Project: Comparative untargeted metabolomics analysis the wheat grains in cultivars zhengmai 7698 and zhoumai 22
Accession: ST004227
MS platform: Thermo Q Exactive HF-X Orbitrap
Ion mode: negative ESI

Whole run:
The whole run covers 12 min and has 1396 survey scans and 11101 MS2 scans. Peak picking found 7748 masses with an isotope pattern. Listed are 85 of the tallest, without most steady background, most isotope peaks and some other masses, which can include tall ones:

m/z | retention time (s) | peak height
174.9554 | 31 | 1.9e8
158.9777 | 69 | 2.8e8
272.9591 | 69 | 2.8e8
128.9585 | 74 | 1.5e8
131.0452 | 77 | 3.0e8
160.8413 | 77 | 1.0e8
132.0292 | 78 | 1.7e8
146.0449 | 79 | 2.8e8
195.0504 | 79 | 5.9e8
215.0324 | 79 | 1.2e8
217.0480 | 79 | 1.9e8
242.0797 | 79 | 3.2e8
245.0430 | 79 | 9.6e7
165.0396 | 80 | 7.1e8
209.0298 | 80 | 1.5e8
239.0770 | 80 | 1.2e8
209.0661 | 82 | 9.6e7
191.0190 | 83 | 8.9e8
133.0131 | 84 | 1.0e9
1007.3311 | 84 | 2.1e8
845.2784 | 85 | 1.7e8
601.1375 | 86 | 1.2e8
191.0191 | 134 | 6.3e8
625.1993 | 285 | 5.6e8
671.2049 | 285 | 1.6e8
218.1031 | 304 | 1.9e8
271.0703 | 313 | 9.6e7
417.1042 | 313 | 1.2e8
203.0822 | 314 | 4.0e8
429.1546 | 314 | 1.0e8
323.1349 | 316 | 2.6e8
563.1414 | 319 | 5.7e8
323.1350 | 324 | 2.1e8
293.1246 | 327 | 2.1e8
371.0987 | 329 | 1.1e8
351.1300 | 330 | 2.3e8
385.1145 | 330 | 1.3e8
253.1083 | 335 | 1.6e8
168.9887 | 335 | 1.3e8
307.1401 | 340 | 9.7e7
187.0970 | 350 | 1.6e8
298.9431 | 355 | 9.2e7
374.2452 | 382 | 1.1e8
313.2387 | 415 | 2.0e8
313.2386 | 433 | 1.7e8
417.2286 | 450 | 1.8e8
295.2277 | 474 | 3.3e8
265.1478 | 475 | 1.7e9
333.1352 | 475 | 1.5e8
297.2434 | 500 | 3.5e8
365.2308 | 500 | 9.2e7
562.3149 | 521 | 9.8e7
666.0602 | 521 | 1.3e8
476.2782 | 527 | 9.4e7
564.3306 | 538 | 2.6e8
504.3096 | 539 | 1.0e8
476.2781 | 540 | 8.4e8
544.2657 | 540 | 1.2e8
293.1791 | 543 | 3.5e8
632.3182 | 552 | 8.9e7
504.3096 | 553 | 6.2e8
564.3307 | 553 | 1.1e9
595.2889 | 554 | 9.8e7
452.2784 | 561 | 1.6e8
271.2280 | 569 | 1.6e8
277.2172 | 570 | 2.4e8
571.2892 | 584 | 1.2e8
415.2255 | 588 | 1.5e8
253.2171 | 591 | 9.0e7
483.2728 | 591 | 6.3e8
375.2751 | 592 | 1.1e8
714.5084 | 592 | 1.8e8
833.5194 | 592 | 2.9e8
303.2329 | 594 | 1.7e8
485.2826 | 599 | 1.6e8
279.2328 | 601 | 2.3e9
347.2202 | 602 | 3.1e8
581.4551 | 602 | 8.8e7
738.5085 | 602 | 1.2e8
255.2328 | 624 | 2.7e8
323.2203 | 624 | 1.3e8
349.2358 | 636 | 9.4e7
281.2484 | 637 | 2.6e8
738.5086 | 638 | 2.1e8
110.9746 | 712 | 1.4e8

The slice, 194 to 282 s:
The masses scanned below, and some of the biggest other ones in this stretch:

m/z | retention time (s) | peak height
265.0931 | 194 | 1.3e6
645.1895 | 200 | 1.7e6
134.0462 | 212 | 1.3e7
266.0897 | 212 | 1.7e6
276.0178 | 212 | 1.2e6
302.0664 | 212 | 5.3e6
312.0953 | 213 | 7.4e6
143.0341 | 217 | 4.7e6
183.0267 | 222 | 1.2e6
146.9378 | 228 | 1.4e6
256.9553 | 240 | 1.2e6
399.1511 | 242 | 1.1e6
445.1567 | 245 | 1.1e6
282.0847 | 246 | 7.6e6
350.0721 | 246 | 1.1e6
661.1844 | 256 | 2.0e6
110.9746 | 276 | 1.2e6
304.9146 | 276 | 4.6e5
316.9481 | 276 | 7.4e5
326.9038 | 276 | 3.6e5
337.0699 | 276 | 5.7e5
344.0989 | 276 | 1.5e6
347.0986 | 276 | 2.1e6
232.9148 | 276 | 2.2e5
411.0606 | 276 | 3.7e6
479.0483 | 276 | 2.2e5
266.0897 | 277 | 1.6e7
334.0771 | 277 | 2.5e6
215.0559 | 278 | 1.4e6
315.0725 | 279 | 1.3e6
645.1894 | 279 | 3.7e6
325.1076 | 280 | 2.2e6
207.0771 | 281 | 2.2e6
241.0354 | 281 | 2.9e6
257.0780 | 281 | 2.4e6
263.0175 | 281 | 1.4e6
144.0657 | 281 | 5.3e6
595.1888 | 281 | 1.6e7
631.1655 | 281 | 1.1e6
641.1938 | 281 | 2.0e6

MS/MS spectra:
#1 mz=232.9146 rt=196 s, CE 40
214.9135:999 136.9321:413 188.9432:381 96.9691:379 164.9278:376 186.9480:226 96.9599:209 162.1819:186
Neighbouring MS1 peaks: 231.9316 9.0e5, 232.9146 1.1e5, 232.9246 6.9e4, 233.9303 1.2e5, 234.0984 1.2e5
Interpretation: Reads as inorganic or metal-containing ion. The spectrum may be mixed.

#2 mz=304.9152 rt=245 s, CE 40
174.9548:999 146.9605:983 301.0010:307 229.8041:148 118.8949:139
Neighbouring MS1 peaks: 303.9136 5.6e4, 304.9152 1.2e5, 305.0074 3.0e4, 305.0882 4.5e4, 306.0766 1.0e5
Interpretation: Reads as inorganic or metal-containing ion.

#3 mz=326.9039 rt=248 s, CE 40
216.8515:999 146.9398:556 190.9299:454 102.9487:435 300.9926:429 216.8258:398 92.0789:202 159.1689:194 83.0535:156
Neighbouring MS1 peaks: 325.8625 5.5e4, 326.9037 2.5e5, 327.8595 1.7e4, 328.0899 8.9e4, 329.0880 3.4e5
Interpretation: Reads as inorganic or metal-containing ion.

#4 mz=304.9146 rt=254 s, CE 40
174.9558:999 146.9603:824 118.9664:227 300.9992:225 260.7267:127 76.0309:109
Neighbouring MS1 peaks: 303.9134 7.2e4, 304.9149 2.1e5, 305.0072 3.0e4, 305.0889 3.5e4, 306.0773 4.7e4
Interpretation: Reads as inorganic or metal-containing ion.

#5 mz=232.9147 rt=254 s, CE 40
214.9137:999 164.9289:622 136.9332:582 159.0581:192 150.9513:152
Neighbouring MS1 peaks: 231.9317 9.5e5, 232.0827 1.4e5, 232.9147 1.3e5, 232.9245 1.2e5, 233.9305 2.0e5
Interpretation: Reads as inorganic or metal-containing ion. The spectrum may be mixed.

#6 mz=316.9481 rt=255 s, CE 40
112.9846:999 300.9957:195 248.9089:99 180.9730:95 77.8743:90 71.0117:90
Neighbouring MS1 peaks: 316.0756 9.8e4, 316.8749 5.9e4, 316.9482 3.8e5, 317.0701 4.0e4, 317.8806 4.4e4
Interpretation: Reads as inorganic or metal-containing ion.

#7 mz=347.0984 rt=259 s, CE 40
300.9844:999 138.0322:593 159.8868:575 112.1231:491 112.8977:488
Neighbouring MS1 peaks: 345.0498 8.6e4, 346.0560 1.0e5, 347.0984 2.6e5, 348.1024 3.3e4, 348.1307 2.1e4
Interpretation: Composition C14H19O10-; not identified further. This scan alone may not settle the call. Much of the strong signal is not assigned to this ion.

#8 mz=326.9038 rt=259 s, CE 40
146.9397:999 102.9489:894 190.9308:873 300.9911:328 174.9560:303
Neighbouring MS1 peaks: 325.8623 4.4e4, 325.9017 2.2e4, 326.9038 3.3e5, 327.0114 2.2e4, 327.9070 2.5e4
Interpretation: Reads as inorganic or metal-containing ion.

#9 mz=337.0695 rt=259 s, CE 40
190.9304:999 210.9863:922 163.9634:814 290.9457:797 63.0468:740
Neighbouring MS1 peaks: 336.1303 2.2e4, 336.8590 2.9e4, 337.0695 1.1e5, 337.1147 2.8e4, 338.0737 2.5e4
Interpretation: Reads as inorganic or metal-containing ion.

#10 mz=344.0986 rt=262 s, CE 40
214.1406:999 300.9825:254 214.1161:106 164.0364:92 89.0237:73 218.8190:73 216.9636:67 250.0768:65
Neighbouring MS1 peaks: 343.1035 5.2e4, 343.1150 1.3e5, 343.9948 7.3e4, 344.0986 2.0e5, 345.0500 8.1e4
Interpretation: Composition C14H18NO9-; not identified further. This scan alone may not settle the call. Much of the strong signal is not assigned to this ion.

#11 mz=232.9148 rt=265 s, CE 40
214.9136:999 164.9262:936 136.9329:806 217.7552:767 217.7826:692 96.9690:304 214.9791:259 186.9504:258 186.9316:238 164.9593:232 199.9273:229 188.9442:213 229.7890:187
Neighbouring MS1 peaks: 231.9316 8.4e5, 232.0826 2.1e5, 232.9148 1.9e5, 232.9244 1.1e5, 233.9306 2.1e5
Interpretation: Reads as inorganic or metal-containing ion. The spectrum may be mixed.

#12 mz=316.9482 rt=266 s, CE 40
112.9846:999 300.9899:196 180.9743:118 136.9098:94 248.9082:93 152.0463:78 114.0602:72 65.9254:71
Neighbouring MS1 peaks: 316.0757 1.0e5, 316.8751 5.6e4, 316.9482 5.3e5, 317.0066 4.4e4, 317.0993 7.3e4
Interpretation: Reads as inorganic or metal-containing ion.

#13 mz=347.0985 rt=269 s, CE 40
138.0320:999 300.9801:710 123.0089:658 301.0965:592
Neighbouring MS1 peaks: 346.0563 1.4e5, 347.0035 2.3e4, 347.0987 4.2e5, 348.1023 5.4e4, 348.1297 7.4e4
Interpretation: Composition C14H19O10-; not identified further.

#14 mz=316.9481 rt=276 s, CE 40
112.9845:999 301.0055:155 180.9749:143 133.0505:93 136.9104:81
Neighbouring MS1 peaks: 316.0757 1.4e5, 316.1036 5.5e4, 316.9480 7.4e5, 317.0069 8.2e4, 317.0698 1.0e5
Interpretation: Reads as inorganic or metal-containing ion.

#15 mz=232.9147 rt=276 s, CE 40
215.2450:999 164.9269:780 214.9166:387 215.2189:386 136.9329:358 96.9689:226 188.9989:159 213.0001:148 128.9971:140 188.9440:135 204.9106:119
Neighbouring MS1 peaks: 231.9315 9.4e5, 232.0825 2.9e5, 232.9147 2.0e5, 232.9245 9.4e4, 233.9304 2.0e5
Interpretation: Reads as inorganic or metal-containing ion. The spectrum may be mixed.

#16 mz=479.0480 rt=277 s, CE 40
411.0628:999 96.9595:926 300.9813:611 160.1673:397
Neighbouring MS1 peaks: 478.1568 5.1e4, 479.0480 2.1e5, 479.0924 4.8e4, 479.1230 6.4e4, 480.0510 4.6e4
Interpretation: Best ion formula, uncertain: C15H20NaO14S-. Another ion of the same compound would help confirm this.

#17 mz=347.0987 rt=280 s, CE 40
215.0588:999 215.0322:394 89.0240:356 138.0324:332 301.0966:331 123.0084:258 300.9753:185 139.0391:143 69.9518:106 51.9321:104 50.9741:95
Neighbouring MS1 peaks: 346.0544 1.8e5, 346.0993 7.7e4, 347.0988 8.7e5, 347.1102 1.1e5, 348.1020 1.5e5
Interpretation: Composition C14H19O10-; not identified further. This scan alone may not settle the call. Much of the strong signal is not assigned to this ion.

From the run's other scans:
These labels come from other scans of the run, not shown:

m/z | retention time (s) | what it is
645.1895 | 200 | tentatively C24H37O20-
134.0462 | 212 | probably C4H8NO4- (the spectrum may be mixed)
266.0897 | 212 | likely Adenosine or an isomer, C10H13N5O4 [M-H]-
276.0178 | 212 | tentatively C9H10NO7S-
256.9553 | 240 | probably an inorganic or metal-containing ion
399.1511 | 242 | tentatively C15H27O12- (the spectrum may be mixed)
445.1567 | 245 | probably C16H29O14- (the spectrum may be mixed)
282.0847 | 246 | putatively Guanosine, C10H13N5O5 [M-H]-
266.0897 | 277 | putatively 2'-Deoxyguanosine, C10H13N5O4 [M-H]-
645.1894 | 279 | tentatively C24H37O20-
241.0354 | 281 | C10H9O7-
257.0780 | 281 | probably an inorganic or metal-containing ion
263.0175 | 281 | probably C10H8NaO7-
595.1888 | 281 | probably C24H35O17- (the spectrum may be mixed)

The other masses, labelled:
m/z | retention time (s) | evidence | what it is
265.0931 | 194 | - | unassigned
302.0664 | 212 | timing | probably [M+Cl]- of the molecule that gives 266.0897 (likely Adenosine or an isomer)
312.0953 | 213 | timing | probably [M+HCOO]- of the molecule that gives 266.0897 (likely Adenosine or an isomer)
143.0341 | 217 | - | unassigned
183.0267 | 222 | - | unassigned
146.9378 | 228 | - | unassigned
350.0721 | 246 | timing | probably [M-H+HCOONa]- of the molecule that gives 282.0847 (putatively Guanosine)
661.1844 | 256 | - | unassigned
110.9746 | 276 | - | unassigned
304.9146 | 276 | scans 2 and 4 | probably an inorganic or metal-containing ion
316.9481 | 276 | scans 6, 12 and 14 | probably an inorganic or metal-containing ion
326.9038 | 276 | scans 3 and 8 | probably an inorganic or metal-containing ion
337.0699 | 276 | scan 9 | probably an inorganic or metal-containing ion
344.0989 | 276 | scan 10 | probably C14H18NO9- (the spectrum may be mixed)
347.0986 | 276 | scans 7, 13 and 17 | probably C14H19O10- (the spectrum may be mixed)
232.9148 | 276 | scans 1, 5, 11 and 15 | probably an inorganic or metal-containing ion
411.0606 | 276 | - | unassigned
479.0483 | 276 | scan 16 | tentatively C15H20NaO14S-
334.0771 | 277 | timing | probably [M-H+HCOONa]- of the molecule that gives 266.0897 (putatively 2'-Deoxyguanosine)
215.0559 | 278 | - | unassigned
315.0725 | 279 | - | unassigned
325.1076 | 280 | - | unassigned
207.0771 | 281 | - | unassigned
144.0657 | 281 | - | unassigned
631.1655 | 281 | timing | probably [M+Cl]- of the molecule that gives 595.1888 (C24H36O17)
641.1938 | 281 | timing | probably [M+HCOO]- of the molecule that gives 595.1888 (C24H36O17)

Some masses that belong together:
- At 212 s, 3 masses probably come from one molecule, likely Adenosine or an isomer (C10H13N5O4): 266.0897 [M-H]-, 312.0953 [M+HCOO]- and 302.0664 [M+Cl]-.
- At 246 s, 2 masses probably come from one molecule, putatively Guanosine (C10H13N5O5): 282.0847 [M-H]- and 350.0721 [M-H+HCOONa]-.
- At 277 s, 2 masses probably come from one molecule, putatively 2'-Deoxyguanosine (C10H13N5O4): 266.0897 [M-H]- and 334.0771 [M-H+HCOONa]-.
- At 281 s, 3 masses probably come from one molecule, C24H36O17: 595.1888 [M-H]-, 641.1938 [M+HCOO]- and 631.1655 [M+Cl]-.